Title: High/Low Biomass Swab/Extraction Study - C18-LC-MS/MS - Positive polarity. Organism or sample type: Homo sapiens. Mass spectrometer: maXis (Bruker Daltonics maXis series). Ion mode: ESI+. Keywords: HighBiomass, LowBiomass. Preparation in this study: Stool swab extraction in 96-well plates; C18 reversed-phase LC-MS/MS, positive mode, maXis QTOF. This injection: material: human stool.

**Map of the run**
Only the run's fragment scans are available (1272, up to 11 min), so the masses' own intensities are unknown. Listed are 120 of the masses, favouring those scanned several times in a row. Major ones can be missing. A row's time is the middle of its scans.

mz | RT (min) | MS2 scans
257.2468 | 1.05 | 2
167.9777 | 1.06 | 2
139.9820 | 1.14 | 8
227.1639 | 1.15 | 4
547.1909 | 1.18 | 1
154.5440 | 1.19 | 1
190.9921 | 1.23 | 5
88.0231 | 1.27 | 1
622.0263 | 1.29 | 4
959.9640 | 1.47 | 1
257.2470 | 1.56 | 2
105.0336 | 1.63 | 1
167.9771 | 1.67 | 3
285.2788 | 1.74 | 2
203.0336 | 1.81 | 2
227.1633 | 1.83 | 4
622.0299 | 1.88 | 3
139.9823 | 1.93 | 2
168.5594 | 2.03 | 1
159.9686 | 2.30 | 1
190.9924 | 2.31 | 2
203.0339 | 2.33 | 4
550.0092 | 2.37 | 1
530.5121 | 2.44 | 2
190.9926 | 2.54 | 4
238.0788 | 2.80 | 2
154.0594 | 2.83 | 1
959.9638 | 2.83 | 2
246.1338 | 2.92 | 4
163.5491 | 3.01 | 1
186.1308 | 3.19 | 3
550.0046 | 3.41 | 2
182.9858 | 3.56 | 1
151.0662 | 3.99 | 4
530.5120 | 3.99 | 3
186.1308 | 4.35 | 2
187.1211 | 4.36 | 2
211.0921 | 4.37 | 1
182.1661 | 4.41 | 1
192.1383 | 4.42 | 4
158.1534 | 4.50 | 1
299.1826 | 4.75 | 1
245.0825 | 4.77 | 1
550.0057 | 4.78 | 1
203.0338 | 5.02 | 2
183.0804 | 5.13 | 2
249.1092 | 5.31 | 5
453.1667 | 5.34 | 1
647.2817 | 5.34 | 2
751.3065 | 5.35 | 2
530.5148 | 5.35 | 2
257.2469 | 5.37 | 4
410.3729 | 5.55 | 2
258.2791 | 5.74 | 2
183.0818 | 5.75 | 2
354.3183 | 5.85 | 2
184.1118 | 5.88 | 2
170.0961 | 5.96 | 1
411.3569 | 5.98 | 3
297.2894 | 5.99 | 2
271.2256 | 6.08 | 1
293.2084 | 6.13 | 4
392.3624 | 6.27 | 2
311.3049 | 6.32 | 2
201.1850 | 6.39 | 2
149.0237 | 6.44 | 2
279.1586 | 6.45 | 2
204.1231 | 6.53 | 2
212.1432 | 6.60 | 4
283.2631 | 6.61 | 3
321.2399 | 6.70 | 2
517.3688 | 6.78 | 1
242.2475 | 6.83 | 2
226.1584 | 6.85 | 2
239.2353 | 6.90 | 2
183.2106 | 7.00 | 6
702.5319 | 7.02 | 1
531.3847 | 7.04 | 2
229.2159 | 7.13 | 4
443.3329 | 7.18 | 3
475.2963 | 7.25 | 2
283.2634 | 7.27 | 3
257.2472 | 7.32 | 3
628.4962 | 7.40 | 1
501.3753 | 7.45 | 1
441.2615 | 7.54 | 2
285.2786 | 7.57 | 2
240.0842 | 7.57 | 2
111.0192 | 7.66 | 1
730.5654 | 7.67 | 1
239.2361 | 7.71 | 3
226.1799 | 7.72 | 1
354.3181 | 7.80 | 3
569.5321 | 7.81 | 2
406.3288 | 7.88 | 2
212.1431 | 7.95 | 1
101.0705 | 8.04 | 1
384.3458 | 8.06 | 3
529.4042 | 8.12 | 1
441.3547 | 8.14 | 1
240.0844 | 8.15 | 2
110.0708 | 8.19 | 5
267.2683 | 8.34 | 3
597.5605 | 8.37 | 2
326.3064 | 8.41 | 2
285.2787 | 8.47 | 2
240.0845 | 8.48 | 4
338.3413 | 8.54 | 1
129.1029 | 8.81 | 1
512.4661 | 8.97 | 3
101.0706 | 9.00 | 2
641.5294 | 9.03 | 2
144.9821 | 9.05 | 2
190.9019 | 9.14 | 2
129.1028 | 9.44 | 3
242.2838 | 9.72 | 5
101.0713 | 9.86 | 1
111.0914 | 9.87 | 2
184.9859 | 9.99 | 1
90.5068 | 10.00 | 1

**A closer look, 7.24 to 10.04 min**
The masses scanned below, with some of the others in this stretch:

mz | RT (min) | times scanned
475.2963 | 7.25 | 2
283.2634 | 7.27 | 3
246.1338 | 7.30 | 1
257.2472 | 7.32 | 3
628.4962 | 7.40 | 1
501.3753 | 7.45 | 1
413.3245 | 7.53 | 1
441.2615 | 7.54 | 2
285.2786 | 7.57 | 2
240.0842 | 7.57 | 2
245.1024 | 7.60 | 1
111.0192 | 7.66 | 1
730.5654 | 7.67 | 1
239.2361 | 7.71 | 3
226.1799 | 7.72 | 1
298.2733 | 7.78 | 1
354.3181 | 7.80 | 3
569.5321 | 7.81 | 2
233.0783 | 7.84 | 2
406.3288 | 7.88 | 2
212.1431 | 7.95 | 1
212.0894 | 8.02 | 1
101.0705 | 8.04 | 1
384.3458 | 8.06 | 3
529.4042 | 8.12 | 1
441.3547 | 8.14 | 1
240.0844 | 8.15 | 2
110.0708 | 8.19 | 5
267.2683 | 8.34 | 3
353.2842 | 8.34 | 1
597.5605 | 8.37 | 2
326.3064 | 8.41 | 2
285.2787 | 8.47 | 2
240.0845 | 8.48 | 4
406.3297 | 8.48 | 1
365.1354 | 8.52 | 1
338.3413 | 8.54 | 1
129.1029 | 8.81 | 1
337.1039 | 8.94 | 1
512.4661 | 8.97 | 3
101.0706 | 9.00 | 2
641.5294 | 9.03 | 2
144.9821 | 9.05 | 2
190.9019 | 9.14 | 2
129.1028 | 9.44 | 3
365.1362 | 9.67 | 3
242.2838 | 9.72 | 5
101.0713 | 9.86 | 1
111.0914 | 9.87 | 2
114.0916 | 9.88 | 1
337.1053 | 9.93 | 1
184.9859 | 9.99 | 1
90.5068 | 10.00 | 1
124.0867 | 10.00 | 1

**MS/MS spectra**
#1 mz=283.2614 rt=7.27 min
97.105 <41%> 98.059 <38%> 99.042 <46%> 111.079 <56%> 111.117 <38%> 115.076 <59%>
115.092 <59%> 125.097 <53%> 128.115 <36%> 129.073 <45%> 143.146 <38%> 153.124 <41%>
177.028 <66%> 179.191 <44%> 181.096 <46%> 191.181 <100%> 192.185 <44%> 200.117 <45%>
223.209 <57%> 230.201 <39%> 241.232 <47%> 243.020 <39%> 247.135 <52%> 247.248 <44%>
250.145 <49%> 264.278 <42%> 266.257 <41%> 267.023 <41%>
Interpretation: Ion formula probably C18H35O2+. This scan alone may not settle the call. Some main peaks are unassigned, so the spectrum may be mixed.

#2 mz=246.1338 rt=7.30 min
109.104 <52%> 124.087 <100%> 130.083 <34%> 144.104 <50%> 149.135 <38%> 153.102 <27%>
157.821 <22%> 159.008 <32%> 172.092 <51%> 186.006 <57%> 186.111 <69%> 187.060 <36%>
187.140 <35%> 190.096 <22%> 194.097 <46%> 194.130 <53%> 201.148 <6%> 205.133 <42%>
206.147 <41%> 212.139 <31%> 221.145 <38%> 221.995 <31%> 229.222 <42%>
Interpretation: Neutral losses: C3H9N to 187.060, C2H4O2 to 186.111. Formula: undetermined. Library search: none.

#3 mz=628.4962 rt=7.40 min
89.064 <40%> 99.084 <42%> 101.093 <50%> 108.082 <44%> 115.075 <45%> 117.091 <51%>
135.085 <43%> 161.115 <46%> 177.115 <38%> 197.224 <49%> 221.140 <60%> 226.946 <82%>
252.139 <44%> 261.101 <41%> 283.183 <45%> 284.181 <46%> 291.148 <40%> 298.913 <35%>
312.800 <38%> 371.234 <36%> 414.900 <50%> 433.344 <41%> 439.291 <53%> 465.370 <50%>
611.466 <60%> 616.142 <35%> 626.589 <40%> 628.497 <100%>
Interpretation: Ion formula probably C32H70NO10+. This scan alone may not settle the call. Some main peaks are unassigned, so the spectrum may be mixed.

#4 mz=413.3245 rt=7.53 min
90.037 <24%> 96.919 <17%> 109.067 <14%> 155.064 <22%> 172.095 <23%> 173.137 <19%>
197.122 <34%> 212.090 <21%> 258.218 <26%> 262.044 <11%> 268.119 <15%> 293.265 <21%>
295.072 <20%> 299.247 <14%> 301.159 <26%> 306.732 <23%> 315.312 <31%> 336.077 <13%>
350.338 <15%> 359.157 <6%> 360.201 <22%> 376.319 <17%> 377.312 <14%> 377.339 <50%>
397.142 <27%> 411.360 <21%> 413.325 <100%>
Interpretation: Ion formula probably C22H46NaO5+. This ion alone may not settle the call. Some main peaks are unassigned, so the spectrum may be mixed.

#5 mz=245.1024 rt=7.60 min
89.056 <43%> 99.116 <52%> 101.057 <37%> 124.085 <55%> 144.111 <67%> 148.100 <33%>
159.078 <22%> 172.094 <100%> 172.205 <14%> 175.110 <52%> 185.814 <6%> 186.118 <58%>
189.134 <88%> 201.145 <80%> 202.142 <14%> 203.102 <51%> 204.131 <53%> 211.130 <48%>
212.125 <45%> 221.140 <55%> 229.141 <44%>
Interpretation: Low-mass fragments fit 99.116 C7H15+. Formula: undetermined. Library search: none.

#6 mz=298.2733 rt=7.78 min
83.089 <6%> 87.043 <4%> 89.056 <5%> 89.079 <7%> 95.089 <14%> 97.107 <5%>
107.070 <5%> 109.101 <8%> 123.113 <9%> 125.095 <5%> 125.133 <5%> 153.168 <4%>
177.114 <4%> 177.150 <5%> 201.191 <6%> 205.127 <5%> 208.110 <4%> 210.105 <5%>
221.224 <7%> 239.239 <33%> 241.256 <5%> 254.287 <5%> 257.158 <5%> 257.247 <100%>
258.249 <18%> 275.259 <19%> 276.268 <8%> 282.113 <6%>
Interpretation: Ion formula probably C18H36NO2+. This scan alone may not settle the call.
Peak formulas, by exact mass: 87.043 = C4H7O2+; 109.101 = C8H13+ loss of C10H23NO2; 125.095 = C8H13O+ loss of C10H23NO; 125.133 = C9H17+ loss of C9H19NO2; 239.239 = C16H31O+ loss of C2H5NO; 257.247 = C16H33O2+ loss of C2H3N

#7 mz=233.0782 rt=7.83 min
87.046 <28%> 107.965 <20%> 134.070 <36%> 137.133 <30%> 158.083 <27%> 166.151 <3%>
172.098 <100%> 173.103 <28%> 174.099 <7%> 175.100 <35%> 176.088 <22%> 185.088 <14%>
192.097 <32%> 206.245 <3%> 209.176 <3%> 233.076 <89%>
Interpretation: Low-mass fragments fit 87.046 C4H7O2+. Formula: undetermined. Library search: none.

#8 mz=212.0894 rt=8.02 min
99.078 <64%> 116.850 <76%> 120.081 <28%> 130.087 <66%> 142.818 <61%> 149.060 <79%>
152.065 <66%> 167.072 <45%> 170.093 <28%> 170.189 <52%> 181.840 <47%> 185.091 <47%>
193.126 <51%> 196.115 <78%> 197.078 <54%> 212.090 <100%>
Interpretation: Ion formula C8H15NNaO4+; adduct and structure open. This ion alone may not settle the call. Some main peaks are unassigned, so the spectrum may be mixed.

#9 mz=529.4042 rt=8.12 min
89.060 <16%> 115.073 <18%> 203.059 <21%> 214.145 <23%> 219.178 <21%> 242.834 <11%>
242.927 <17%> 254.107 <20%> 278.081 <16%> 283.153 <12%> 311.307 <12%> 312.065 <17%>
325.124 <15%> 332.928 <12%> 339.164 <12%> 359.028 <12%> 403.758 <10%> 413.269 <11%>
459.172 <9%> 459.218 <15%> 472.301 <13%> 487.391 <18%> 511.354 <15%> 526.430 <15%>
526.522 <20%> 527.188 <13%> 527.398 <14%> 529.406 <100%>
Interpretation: Neutral losses: C2H2O to 487.391. Low-mass fragments fit 89.060 C4H9O2+. Commonly read as 89.060 (polyethylene glycol unit), though other structures fit. Formula: undetermined. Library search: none.

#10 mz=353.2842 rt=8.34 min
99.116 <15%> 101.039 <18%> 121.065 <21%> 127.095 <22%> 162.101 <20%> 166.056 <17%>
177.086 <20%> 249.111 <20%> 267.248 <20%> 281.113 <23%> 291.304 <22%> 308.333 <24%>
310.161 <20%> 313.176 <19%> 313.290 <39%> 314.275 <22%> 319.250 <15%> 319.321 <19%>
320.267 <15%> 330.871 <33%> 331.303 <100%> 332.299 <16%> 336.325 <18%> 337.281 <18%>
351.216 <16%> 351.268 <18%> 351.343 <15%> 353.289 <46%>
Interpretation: Low-mass fragments fit 101.039 C8H5+, 99.116 C7H15+. Formula: undetermined. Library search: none.

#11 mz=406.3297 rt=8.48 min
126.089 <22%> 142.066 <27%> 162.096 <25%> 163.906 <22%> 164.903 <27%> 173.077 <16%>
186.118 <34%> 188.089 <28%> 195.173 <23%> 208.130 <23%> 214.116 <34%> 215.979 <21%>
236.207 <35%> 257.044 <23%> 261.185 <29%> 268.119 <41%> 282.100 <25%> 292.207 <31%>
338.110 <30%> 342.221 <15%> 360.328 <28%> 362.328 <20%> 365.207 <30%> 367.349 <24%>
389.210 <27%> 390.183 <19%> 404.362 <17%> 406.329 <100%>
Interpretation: Ion formula probably C23H45NNaO3+. This ion alone may not settle the call. Some main peaks are unassigned, so the spectrum may be mixed.

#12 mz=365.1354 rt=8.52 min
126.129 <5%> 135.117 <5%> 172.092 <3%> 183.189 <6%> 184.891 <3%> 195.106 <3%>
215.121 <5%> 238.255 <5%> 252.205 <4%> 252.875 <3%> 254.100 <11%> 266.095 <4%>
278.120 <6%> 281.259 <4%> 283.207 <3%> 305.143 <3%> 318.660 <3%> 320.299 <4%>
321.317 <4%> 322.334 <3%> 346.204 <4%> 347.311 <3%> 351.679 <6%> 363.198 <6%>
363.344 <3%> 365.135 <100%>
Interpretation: Ion formula probably C20H22NaO5+. This ion alone may not settle the call.

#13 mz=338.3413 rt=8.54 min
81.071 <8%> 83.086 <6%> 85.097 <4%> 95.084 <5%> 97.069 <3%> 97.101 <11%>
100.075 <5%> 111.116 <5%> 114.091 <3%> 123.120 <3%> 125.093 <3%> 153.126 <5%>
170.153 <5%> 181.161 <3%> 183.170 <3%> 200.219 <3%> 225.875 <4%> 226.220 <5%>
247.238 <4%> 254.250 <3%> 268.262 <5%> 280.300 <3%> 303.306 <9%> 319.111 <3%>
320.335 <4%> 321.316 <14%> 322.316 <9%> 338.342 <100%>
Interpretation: Probably FA 22:1 amide, C22H43NO, as [M+H]+.
Peak formulas, by exact mass: 81.071 = C6H9+; 83.086 = C6H11+; 95.084 = C7H11+; 97.101 = C7H13+; 100.075 = C5H10NO+; 111.116 = C8H15+; 114.091 = C6H12NO+; 170.153 = C10H20NO+ loss of C12H24; 254.250 = C16H32NO+ loss of C6H12; 268.262 = C17H34NO+ loss of C5H10; 280.300 = C19H38N+ loss of C3H6O; 303.306 = C22H39+ loss of H2O + NH3; 321.316 = C22H41O+ loss of NH3; 338.342 = precursor

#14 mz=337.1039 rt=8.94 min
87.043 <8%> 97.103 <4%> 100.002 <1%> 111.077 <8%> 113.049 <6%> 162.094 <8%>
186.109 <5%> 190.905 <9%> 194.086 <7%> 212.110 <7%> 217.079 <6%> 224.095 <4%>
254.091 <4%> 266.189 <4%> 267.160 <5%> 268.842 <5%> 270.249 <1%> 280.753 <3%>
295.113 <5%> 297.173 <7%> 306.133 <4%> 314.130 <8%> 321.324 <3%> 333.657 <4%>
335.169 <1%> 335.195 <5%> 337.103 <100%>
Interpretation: Low-mass fragments fit 100.002 C3H2NO3+, 87.043 C4H7O2+. Formula: undetermined. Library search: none.

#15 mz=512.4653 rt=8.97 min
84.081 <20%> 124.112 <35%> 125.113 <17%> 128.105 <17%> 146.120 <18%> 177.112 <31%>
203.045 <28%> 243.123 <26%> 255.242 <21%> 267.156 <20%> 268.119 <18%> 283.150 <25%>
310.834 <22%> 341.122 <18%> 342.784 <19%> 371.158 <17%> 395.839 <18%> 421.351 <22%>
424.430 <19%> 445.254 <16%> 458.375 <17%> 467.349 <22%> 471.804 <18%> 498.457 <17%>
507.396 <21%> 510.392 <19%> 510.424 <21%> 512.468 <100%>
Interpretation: Low-mass fragments fit 84.081 C5H10N+. Commonly read as 84.081 (lysine or pipecolate immonium), though other structures fit. Formula: undetermined. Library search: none.

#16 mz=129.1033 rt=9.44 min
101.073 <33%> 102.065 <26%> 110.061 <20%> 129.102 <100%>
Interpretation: Ion formula C6H13N2O+; adduct and structure open. This scan alone may not settle the call.

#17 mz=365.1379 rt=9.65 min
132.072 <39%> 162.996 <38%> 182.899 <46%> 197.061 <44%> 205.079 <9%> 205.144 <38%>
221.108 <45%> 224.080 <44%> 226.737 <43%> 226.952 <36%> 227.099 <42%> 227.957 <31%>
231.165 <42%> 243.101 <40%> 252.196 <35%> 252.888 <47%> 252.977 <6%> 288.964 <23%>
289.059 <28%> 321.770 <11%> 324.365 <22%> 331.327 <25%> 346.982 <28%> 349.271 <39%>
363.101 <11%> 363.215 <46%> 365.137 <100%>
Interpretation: Ion formula probably C20H22NaO5+. This ion alone may not settle the call. Some main peaks are unassigned, so the spectrum may be mixed.

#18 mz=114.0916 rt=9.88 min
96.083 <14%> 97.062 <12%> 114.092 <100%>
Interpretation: Ion formula probably C6H12NO+. This scan alone may not settle the call.

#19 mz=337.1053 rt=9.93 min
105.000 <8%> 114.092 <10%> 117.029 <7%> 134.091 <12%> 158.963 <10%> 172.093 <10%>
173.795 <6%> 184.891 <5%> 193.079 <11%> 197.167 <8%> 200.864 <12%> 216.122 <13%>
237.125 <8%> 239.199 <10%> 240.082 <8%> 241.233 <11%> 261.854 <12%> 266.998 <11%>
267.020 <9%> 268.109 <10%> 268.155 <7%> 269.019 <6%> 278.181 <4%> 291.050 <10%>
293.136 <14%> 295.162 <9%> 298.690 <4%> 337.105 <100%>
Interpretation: Ion formula probably C18H18NaO5+. This ion alone may not settle the call.

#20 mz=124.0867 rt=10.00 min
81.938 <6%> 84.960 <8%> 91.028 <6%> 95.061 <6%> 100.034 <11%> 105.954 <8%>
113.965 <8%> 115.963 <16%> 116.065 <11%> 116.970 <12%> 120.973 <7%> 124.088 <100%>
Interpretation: Ion formula C6H10N3+; adduct and structure open. This scan alone may not settle the call.

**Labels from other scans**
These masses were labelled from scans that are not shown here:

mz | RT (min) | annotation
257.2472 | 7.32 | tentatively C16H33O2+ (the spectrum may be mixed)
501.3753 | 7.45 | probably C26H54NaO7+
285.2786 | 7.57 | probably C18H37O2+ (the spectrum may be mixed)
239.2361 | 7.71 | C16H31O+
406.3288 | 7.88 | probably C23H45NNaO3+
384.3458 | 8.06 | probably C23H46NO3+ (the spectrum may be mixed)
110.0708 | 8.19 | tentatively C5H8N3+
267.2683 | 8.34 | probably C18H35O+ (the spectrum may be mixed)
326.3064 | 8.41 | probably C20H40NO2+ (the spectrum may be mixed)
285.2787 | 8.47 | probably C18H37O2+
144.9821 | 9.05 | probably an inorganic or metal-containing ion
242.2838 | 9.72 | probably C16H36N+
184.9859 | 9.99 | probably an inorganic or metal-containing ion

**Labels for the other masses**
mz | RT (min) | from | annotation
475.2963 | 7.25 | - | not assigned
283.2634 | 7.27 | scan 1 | tentatively C18H35O2+ (the spectrum may be mixed)
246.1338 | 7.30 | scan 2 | not assigned
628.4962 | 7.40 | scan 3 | tentatively C32H70NO10+ (the spectrum may be mixed), in a PEG-type series, so probably a contaminant
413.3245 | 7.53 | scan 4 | tentatively C22H46NaO5+ (the spectrum may be mixed)
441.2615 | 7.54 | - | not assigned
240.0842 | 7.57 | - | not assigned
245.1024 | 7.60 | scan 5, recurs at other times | not assigned (perhaps background, or a peak's tail)
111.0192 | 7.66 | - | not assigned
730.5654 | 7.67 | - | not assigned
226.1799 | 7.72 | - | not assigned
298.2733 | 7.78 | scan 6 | tentatively C18H36NO2+
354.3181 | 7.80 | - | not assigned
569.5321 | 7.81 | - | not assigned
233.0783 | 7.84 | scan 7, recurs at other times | not assigned (perhaps background, or a peak's tail)
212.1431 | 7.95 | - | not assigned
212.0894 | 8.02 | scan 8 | probably C8H15NNaO4+ (the spectrum may be mixed)
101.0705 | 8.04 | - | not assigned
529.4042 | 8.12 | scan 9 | not assigned
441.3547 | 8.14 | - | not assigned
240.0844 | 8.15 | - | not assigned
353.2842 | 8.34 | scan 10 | not assigned
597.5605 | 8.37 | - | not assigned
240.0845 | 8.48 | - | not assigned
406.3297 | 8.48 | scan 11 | tentatively C23H45NNaO3+ (the spectrum may be mixed)
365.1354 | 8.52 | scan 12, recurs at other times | tentatively C20H22NaO5+ (perhaps background, or a peak's tail)
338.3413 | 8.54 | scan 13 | likely FA 22:1 amide, C22H43NO [M+H]+, usually a lab contaminant
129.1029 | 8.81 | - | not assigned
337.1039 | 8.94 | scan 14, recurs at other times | not assigned (perhaps background, or a peak's tail)
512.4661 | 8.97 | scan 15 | not assigned
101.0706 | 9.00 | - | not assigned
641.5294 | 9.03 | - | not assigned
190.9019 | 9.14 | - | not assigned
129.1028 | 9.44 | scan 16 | probably C6H13N2O+
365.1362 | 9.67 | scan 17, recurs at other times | tentatively C20H22NaO5+ (the spectrum may be mixed) (perhaps background, or a peak's tail)
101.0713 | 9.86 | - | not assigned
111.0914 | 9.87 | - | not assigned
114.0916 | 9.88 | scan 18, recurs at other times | tentatively C6H12NO+ (perhaps background, or a peak's tail)
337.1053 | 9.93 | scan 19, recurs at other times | tentatively C18H18NaO5+ (perhaps background, or a peak's tail)
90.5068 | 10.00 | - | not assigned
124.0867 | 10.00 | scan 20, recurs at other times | probably C6H10N3+ (perhaps background, or a peak's tail)